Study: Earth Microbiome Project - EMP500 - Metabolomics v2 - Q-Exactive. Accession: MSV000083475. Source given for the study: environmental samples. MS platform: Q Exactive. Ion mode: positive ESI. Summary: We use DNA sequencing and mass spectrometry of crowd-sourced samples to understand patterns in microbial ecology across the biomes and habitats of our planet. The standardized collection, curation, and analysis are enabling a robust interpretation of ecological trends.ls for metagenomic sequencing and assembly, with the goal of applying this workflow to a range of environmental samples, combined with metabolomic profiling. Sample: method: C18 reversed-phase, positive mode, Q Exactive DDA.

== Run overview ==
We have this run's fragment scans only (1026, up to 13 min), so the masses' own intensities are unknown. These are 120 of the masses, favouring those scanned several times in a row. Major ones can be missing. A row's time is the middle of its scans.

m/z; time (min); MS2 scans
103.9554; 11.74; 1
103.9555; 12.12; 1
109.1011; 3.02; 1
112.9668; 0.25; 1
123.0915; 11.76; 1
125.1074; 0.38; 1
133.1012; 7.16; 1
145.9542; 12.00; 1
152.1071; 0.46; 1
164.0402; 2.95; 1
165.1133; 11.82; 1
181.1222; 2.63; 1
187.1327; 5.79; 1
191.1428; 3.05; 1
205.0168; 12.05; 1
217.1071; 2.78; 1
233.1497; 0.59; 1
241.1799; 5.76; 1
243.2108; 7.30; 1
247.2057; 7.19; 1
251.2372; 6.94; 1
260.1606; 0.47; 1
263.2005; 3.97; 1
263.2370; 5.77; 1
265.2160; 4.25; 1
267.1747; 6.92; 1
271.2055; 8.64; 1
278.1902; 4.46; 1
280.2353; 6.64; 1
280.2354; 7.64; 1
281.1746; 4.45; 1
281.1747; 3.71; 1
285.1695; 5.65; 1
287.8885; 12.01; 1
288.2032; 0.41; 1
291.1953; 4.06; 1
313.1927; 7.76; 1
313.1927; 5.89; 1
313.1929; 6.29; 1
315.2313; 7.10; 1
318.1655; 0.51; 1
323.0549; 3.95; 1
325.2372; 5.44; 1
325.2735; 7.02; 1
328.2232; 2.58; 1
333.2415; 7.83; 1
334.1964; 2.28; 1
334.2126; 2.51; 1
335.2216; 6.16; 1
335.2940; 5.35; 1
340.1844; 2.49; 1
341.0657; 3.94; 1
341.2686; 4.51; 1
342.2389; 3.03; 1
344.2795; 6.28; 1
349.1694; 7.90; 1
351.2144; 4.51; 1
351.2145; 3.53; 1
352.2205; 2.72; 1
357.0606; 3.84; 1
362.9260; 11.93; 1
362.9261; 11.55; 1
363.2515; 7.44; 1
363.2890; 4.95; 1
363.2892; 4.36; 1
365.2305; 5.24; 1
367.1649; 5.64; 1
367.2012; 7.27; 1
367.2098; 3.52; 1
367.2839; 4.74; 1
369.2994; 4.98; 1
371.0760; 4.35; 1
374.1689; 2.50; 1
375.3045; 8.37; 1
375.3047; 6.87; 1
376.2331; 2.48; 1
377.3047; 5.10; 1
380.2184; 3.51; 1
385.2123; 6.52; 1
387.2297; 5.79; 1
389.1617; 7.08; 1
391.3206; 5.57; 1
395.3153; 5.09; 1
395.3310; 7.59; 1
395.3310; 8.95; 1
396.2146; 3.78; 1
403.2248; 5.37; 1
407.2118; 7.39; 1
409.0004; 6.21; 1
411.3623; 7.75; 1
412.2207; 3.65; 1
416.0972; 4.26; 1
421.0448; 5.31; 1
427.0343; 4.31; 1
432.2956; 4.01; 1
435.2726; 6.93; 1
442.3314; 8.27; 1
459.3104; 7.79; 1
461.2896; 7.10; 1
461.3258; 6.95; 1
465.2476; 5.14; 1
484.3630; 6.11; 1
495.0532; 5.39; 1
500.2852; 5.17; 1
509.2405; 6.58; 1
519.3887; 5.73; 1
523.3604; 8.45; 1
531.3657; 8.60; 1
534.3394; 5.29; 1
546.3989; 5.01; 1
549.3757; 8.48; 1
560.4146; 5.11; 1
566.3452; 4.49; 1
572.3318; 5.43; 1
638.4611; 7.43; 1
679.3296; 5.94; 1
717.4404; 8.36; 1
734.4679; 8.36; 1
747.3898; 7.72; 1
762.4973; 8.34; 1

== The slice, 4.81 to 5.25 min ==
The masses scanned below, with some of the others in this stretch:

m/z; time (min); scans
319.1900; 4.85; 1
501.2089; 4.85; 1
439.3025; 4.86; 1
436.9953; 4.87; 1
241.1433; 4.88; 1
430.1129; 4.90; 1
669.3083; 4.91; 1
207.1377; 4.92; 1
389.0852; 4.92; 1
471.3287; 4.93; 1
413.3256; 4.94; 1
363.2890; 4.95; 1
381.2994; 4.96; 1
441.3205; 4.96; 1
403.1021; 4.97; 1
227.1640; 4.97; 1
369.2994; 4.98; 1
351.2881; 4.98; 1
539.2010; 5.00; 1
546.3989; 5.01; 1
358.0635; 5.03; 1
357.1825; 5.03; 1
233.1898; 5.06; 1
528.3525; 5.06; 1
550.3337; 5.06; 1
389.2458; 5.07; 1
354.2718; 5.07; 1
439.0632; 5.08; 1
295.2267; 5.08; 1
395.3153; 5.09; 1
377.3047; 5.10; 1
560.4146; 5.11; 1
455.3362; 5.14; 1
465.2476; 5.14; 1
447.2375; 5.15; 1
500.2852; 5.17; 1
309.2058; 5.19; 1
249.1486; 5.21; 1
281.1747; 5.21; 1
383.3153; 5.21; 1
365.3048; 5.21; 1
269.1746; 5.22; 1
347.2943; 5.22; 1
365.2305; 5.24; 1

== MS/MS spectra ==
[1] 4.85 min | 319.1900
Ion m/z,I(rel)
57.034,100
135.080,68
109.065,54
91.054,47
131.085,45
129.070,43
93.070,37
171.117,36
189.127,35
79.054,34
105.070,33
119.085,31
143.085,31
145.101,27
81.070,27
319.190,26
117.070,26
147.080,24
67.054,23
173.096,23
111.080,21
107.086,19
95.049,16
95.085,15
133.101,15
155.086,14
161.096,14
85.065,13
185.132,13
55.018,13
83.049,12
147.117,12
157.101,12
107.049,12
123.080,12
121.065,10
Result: Composition C19H27O4+; not identified further.
Fragment ions:
- 319.190: precursor
- 189.127: C13H17O+
- 185.132: C14H17+
- 173.096: C12H13O+
- 171.117: C13H15+
- 161.096: C11H13O+
- 157.101: C12H13+
- 155.086: C12H11+
- 147.080: C10H11O+
- 145.101: C11H13+
- 143.085: C11H11+
- 135.080: C9H11O+
- 131.085: C10H11+
- 129.070: C10H9+
- 123.080: C8H11O+
- 121.065: C8H9O+
- 119.085: C9H11+
- 117.070: C9H9+
- 111.080: C7H11O+
- 109.065: C7H9O+
- 107.086: C8H11+
- 107.049: C7H7O+
- 105.070: C8H9+
- 95.085: C7H11+
- 95.049: C6H7O+
- 93.070: C7H9+
- 91.054: C7H7+
- 85.065: C5H9O+
- 83.049: C5H7O+
- 81.070: C6H9+
- 79.054: C6H7+
- 67.054: C5H7+
- 57.034: C3H5O+
- 55.018: C3H3O+

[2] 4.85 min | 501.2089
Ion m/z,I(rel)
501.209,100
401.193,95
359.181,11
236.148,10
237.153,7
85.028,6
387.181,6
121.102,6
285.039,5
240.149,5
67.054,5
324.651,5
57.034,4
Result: Best ion formula, uncertain: C25H34NaO9+.
Fragment ions:
- 501.209: precursor
- 401.193: C21H30NaO6+
- 387.181: C22H27O6+
- 85.028: C4H5O2+
- 67.054: C5H7+

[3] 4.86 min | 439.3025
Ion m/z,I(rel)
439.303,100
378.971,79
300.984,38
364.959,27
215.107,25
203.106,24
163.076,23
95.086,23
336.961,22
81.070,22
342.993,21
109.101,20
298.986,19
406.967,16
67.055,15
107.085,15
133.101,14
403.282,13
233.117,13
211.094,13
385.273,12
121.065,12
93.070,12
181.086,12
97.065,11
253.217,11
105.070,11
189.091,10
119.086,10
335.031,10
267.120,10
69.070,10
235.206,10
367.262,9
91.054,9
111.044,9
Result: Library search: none. No confident formula. Neutral losses: 2 H2O to 403.282. Small ions: 121.065 C8H9O+, 119.086 C9H11+, 111.044 C6H7O2+, 109.101 C8H13+, 107.085 C8H11+, 105.070 C8H9+, 97.065 C6H9O+, 95.086 C7H11+, 93.070 C7H9+, 91.054 C7H7+, 81.070 C6H9+, 69.070 C5H9+, 67.055 C5H7+.

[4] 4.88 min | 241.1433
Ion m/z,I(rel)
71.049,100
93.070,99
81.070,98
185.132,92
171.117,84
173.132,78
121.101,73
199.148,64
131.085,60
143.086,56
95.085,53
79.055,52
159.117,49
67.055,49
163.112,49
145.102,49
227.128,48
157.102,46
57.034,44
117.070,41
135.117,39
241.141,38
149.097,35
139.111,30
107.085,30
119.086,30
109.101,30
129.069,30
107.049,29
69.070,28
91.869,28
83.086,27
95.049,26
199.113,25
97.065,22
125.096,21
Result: Composition C13H21O4+; not identified further.
Fragment ions:
- 241.141: precursor
- 227.128: C12H19O4+
- 163.112: C11H15O+
- 159.117: C12H15+
- 157.102: C12H13+
- 145.102: C11H13+
- 143.086: C11H11+
- 139.111: C9H15O+
- 131.085: C10H11+
- 129.069: C10H9+
- 125.096: C8H13O+
- 119.086: C9H11+
- 117.070: C9H9+
- 109.101: C8H13+
- 107.085: C8H11+
- 107.049: C7H7O+
- 97.065: C6H9O+
- 95.085: C7H11+
- 95.049: C6H7O+
- 93.070: C7H9+
- 83.086: C6H11+
- 81.070: C6H9+
- 79.055: C6H7+
- 71.049: C4H7O+
- 69.070: C5H9+
- 67.055: C5H7+
- 57.034: C3H5O+

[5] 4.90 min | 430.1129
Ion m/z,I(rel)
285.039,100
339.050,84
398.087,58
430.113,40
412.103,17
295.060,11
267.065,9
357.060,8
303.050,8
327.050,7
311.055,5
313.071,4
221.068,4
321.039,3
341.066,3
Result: Composition C21H20NO9+; not identified further.
Fragment ions:
- 430.113: precursor
- 412.103: C21H18NO8+
- 398.087: C20H16NO8+
- 357.060: C18H13O8+
- 339.050: C18H11O7+
- 327.050: C17H11O7+
- 313.071: C17H13O6+
- 311.055: C17H11O6+
- 303.050: C15H11O7+
- 295.060: C17H11O5+
- 285.039: C15H9O6+
- 267.065: C16H11O4+

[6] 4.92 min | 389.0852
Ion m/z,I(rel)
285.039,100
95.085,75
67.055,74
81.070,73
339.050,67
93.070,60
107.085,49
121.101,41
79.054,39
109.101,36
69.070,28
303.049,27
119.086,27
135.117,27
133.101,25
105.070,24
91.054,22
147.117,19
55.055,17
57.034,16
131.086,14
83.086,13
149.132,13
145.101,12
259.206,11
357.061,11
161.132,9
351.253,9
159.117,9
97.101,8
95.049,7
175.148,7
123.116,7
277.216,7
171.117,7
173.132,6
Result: Tentatively 9'-methylprotocetraric acid, COCc1c(O)c(C(=O)O)c(C)c2c1OC(=O)c1c(C)cc(O)c(C=O)c1O2 or a related isomer (C19H16O9, [M+H]+). A better scan would help confirm this.
Fragment ions:
- 357.061: C18H13O8+
- 339.050: C18H11O7+
- 303.049: C15H11O7+
- 285.039: C15H9O6+
- 145.101: C11H13+
- 131.086: C10H11+
- 119.086: C9H11+
- 107.085: C8H11+
- 105.070: C8H9+
- 95.085: C7H11+
- 95.049: C6H7O+
- 93.070: C7H9+
- 91.054: C7H7+
- 81.070: C6H9+
- 79.054: C6H7+
- 69.070: C5H9+
- 67.055: C5H7+
- 57.034: C3H5O+
- 55.055: C4H7+
Ranked candidates for C19H16O9 [M+H]+:
- 9'-methylprotocetraric acid, COCc1c(O)c(C(=O)O)c(C)c2c1OC(=O)c1c(C)cc(O)c(C=O)c1O2 (0.35)
- other (0.65)

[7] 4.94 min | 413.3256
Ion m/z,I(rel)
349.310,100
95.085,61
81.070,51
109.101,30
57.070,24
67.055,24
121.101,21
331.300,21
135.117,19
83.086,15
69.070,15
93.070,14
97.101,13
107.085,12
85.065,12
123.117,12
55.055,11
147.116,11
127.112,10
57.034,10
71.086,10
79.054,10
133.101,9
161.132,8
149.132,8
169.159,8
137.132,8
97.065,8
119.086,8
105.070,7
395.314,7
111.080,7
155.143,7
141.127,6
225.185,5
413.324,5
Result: Likely formula C24H44O5 ([M+H]+, ion C24H45O5+). Class: Fatty Acyls.
Fragment ions:
- 413.324: precursor
- 349.310: C23H41O2+
- 331.300: C23H39O+
- 225.185: C14H25O2+
- 169.159: C11H21O+
- 161.132: C12H17+
- 155.143: C10H19O+
- 149.132: C11H17+
- 141.127: C9H17O+
- 137.132: C10H17+
- 127.112: C8H15O+
- 123.117: C9H15+
- 119.086: C9H11+
- 111.080: C7H11O+
- 109.101: C8H13+
- 107.085: C8H11+
- 105.070: C8H9+
- 97.101: C7H13+
- 97.065: C6H9O+
- 95.085: C7H11+
- 93.070: C7H9+
- 85.065: C5H9O+
- 83.086: C6H11+
- 81.070: C6H9+
- 79.054: C6H7+
- 71.086: C5H11+
- 69.070: C5H9+
- 67.055: C5H7+
- 57.070: C4H9+
- 57.034: C3H5O+
- 55.055: C4H7+

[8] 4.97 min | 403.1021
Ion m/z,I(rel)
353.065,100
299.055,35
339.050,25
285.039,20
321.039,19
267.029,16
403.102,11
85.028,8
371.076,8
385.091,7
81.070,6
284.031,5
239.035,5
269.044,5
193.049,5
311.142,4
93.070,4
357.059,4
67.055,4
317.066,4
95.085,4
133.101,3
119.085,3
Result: Composition C20H19O9+; not identified further.
Fragment ions:
- 403.102: precursor
- 385.091: C20H17O8+
- 371.076: C19H15O8+
- 353.065: C19H13O7+
- 339.050: C18H11O7+
- 299.055: C16H11O6+
- 285.039: C15H9O6+
- 269.044: C15H9O5+
- 193.049: C10H9O4+
- 93.070: C7H9+
- 85.028: C4H5O2+
- 81.070: C6H9+

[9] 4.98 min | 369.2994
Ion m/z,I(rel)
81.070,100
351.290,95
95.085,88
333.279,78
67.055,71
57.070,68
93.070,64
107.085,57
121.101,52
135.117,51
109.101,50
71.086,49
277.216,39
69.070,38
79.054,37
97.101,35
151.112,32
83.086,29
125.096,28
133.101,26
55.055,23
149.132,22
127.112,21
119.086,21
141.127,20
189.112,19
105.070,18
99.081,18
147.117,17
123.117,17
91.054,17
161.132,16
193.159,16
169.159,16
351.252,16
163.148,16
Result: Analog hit: FA 18:1;O2 | [M+H]+ | delta +54.0470 | +C4H6. (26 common, 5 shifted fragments) So [M+H]+ of C22H40O4. Treat the relationship as a lead only.
Fragment ions:
- 333.279: C22H37O2+
- 193.159: C13H21O+
- 163.148: C12H19+
- 161.132: C12H17+
- 151.112: C10H15O+
- 149.132: C11H17+
- 125.096: C8H13O+
- 123.117: C9H15+
- 119.086: C9H11+
- 109.101: C8H13+
- 107.085: C8H11+
- 105.070: C8H9+
- 97.101: C7H13+
- 95.085: C7H11+
- 93.070: C7H9+
- 91.054: C7H7+
- 83.086: C6H11+
- 81.070: C6H9+
- 79.054: C6H7+
- 71.086: C5H11+
- 69.070: C5H9+
- 67.055: C5H7+
- 57.070: C4H9+
- 55.055: C4H7+

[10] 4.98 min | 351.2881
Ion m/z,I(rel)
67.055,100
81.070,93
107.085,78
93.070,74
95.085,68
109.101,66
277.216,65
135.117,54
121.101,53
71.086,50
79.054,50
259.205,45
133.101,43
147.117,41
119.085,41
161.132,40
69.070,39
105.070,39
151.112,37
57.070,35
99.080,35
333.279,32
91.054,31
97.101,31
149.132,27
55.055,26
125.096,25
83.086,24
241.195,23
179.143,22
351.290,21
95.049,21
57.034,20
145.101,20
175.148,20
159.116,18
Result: Appears at about the same time as scan 9, and together they fit one molecule, C22H40O4, as [M+H]+ there and [M+H-H2O]+ here. So this ion is probably C22H39O3+.
Fragment ions:
- 351.290: precursor
- 333.279: C22H37O2+
- 277.216: C18H29O2+
- 179.143: C12H19O+
- 175.148: C13H19+
- 161.132: C12H17+
- 159.116: C12H15+
- 151.112: C10H15O+
- 149.132: C11H17+
- 145.101: C11H13+
- 125.096: C8H13O+
- 119.085: C9H11+
- 109.101: C8H13+
- 107.085: C8H11+
- 105.070: C8H9+
- 99.080: C6H11O+
- 97.101: C7H13+
- 95.085: C7H11+
- 95.049: C6H7O+
- 93.070: C7H9+
- 91.054: C7H7+
- 83.086: C6H11+
- 81.070: C6H9+
- 79.054: C6H7+
- 71.086: C5H11+
- 69.070: C5H9+
- 67.055: C5H7+
- 57.070: C4H9+
- 57.034: C3H5O+
- 55.055: C4H7+

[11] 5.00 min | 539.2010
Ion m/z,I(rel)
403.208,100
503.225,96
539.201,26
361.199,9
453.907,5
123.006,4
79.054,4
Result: Likely formula C25H37ClO9 ([M+Na]+, ion C25H37ClNaO9+).
Fragment ions:
- 539.201: precursor
- 503.225: C25H36NaO9+
- 403.208: C21H32NaO6+
- 361.199: C19H30NaO5+

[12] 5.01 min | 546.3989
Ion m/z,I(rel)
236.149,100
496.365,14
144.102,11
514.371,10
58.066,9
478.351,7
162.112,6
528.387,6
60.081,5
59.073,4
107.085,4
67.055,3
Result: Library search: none. No confident formula. Small ions: 162.112 C7H16NO3+, 144.102 C7H14NO2+, 58.066 C3H8N+.

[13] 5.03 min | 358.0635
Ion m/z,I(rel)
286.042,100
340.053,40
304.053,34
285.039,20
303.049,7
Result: Best ion formula, uncertain: C18H13O8+. What was isolated is the M+1 isotope of that ion.

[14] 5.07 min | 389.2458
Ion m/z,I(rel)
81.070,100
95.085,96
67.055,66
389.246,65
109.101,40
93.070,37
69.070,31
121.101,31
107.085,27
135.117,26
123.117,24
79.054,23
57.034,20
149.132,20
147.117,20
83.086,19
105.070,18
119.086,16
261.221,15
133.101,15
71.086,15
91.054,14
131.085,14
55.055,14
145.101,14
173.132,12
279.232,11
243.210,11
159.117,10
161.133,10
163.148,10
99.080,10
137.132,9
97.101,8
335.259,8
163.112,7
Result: C22H38KO3+ fits the precursor's mass; [M+K]+ of C22H38O3. Structure not assigned.
Fragment ions:
- 389.246: precursor
- 279.232: C18H31O2+
- 261.221: C18H29O+
- 243.210: C18H27+
- 173.132: C13H17+
- 163.148: C12H19+
- 163.112: C11H15O+
- 161.133: C12H17+
- 159.117: C12H15+
- 149.132: C11H17+
- 145.101: C11H13+
- 137.132: C10H17+
- 131.085: C10H11+
- 123.117: C9H15+
- 119.086: C9H11+
- 109.101: C8H13+
- 107.085: C8H11+
- 105.070: C8H9+
- 99.080: C6H11O+
- 97.101: C7H13+
- 95.085: C7H11+
- 93.070: C7H9+
- 91.054: C7H7+
- 83.086: C6H11+
- 81.070: C6H9+
- 79.054: C6H7+
- 71.086: C5H11+
- 69.070: C5H9+
- 67.055: C5H7+
- 57.034: C3H5O+
- 55.055: C4H7+

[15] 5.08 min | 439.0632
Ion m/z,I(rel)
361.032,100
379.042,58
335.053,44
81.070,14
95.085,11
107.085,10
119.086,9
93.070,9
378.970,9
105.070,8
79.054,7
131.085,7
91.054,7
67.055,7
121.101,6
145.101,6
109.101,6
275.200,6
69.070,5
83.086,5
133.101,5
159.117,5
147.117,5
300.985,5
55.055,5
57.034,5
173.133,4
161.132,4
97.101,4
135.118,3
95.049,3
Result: Likely formula C20H16O10 ([M+Na]+, ion C20H16NaO10+).
Fragment ions:
- 379.042: C18H12NaO8+
- 361.032: C18H10NaO7+
- 335.053: C17H12NaO6+
- 131.085: C10H11+
- 119.086: C9H11+
- 107.085: C8H11+
- 105.070: C8H9+
- 93.070: C7H9+
- 91.054: C7H7+
- 81.070: C6H9+
- 79.054: C6H7+
- 69.070: C5H9+
- 67.055: C5H7+
- 57.034: C3H5O+
- 55.055: C4H7+

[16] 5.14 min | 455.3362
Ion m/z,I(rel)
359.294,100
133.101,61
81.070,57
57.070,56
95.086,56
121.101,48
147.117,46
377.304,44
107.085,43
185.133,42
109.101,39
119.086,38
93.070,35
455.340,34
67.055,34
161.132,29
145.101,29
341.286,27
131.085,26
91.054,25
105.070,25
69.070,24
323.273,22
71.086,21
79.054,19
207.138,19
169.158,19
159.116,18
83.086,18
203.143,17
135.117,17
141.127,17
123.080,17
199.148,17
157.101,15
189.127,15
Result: Ion C26H47O6+; neutral C26H46O6, RDBE 4; structure open.
Fragment ions:
- 455.340: precursor
- 377.304: C24H41O3+
- 359.294: C24H39O2+
- 323.273: C24H35+
- 207.138: C13H19O2+
- 203.143: C14H19O+
- 199.148: C15H19+
- 189.127: C13H17O+
- 185.133: C14H17+
- 169.158: C11H21O+
- 161.132: C12H17+
- 159.116: C12H15+
- 157.101: C12H13+
- 145.101: C11H13+
- 141.127: C9H17O+
- 131.085: C10H11+
- 123.080: C8H11O+
- 119.086: C9H11+
- 109.101: C8H13+
- 107.085: C8H11+
- 105.070: C8H9+
- 95.086: C7H11+
- 93.070: C7H9+
- 91.054: C7H7+
- 83.086: C6H11+
- 81.070: C6H9+
- 79.054: C6H7+
- 71.086: C5H11+
- 69.070: C5H9+
- 67.055: C5H7+
- 57.070: C4H9+

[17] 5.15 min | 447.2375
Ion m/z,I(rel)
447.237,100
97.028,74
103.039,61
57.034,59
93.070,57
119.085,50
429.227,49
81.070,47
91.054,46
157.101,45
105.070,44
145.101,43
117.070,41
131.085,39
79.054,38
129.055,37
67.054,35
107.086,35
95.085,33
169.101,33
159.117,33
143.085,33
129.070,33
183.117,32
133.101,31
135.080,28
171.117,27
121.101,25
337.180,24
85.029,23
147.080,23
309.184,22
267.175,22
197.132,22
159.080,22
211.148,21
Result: Composition C25H35O7+; not identified further.
Fragment ions:
- 447.237: precursor
- 429.227: C25H33O6+
- 337.180: C22H25O3+
- 309.184: C21H25O2+
- 267.175: C19H23O+
- 211.148: C16H19+
- 197.132: C15H17+
- 183.117: C14H15+
- 171.117: C13H15+
- 169.101: C13H13+
- 159.117: C12H15+
- 159.080: C11H11O+
- 157.101: C12H13+
- 147.080: C10H11O+
- 145.101: C11H13+
- 143.085: C11H11+
- 135.080: C9H11O+
- 131.085: C10H11+
- 129.070: C10H9+
- 129.055: C6H9O3+
- 119.085: C9H11+
- 117.070: C9H9+
- 107.086: C8H11+
- 105.070: C8H9+
- 103.039: C4H7O3+
- 97.028: C5H5O2+
- 95.085: C7H11+
- 93.070: C7H9+
- 91.054: C7H7+
- 85.029: C4H5O2+
- 81.070: C6H9+
- 79.054: C6H7+
- 67.054: C5H7+
- 57.034: C3H5O+

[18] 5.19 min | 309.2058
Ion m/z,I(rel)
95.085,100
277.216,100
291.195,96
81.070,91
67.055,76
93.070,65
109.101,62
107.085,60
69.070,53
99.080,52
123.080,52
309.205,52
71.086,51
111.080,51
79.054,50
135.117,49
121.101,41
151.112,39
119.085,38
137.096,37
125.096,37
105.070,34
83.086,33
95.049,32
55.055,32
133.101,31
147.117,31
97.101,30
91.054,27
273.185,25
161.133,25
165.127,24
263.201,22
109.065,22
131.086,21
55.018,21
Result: Level 3: related to FA 18:3;O, with +O -H2 (+13.9793 Da). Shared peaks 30, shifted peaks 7. Ion C18H29O4+, neutral C18H28O4. Suggests CH2 oxidized to a carbonyl. The formula is firmer than the structure.
Fragment ions:
- 309.205: precursor
- 291.195: C18H27O3+
- 273.185: C18H25O2+
- 263.201: C17H27O2+
- 165.127: C11H17O+
- 161.133: C12H17+
- 151.112: C10H15O+
- 137.096: C9H13O+
- 131.086: C10H11+
- 125.096: C8H13O+
- 123.080: C8H11O+
- 119.085: C9H11+
- 111.080: C7H11O+
- 109.101: C8H13+
- 109.065: C7H9O+
- 107.085: C8H11+
- 105.070: C8H9+
- 99.080: C6H11O+
- 97.101: C7H13+
- 95.085: C7H11+
- 95.049: C6H7O+
- 93.070: C7H9+
- 91.054: C7H7+
- 83.086: C6H11+
- 81.070: C6H9+
- 79.054: C6H7+
- 71.086: C5H11+
- 69.070: C5H9+
- 67.055: C5H7+
- 55.055: C4H7+

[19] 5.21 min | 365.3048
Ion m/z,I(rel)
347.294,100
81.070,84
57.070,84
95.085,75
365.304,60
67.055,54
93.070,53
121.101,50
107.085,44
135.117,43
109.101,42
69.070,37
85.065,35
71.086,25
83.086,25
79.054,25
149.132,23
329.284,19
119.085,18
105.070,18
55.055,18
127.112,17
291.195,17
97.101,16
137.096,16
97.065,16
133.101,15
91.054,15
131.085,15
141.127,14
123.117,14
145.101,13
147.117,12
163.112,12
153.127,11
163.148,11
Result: Level 3: related to the [M+H-H2O]+ ion of 8-hydroxy-8-(3-octyloxiran-2-yl)octanoic acid, CCCCCCCCC1OC1C(O)CCCCCCC(=O)O, with +C5H8 (+68.0626 Da). 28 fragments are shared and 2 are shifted. Ion formula C23H41O3+. The formula is firmer than the structure.
Fragment ions:
- 365.304: precursor
- 347.294: C23H39O2+
- 329.284: C23H37O+
- 163.148: C12H19+
- 163.112: C11H15O+
- 153.127: C10H17O+
- 149.132: C11H17+
- 141.127: C9H17O+
- 131.085: C10H11+
- 123.117: C9H15+
- 119.085: C9H11+
- 109.101: C8H13+
- 107.085: C8H11+
- 105.070: C8H9+
- 97.101: C7H13+
- 97.065: C6H9O+
- 95.085: C7H11+
- 93.070: C7H9+
- 85.065: C5H9O+
- 83.086: C6H11+
- 81.070: C6H9+
- 79.054: C6H7+
- 71.086: C5H11+
- 69.070: C5H9+
- 67.055: C5H7+
- 57.070: C4H9+
- 55.055: C4H7+

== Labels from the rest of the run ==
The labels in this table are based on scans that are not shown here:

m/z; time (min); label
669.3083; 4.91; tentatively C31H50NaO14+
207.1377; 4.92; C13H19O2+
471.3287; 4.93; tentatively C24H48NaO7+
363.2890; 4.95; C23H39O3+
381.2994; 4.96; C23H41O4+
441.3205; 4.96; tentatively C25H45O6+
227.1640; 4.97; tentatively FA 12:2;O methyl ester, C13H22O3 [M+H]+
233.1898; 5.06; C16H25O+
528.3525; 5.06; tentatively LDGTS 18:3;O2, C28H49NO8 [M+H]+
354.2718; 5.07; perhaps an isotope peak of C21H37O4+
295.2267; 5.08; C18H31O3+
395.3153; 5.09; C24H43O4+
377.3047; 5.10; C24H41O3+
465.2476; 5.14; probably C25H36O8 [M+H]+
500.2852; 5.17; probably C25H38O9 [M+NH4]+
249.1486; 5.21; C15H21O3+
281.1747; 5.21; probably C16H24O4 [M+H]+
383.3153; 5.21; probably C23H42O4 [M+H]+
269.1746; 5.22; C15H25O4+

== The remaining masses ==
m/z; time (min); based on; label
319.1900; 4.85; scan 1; C19H27O4+
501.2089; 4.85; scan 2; tentatively C25H34NaO9+
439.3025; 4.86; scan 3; unassigned
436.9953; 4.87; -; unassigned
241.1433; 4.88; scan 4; C13H21O4+
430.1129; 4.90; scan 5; C21H20NO9+
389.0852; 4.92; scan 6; tentatively 9'-methylprotocetraric acid or an isomer, C19H16O9 [M+H]+
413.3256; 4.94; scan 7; probably C24H44O5 [M+H]+
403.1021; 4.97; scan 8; C20H19O9+
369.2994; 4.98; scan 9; probably C22H40O4 [M+H]+
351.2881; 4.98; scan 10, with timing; probably [M+H-H2O]+ of the molecule that gives 369.2994 (C22H40O4)
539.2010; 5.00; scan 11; probably C25H37ClO9 [M+Na]+
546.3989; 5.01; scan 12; unassigned
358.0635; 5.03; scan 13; perhaps an isotope peak of C18H13O8+
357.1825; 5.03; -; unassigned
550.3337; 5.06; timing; probably [M+Na]+ of the molecule that gives 528.3525 (tentatively LDGTS 18:3;O2)
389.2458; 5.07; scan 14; probably C22H38O3 [M+K]+
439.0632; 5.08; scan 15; probably C20H16O10 [M+Na]+
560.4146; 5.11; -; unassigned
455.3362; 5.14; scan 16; C26H47O6+
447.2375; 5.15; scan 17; C25H35O7+
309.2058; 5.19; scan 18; C18H29O4+
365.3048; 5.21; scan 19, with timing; probably [M+H-H2O]+ of the molecule that gives 383.3153 (C23H42O4)
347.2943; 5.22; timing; probably [M+H-2H2O]+ of the molecule that gives 383.3153 (C23H42O4)
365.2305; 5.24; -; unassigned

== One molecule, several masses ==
- At 4.98 min, 2 masses probably come from one molecule, C22H40O4: 369.2994 [M+H]+ and 351.2881 [M+H-H2O]+.
- At 5.06 min, 2 masses probably come from one molecule, tentatively LDGTS 18:3;O2 (C28H49NO8): 528.3525 [M+H]+ and 550.3337 [M+Na]+.
- At 5.21 min, 3 masses probably come from one molecule, C23H42O4: 383.3153 [M+H]+, 365.3048 [M+H-H2O]+ and 347.2943 [M+H-2H2O]+.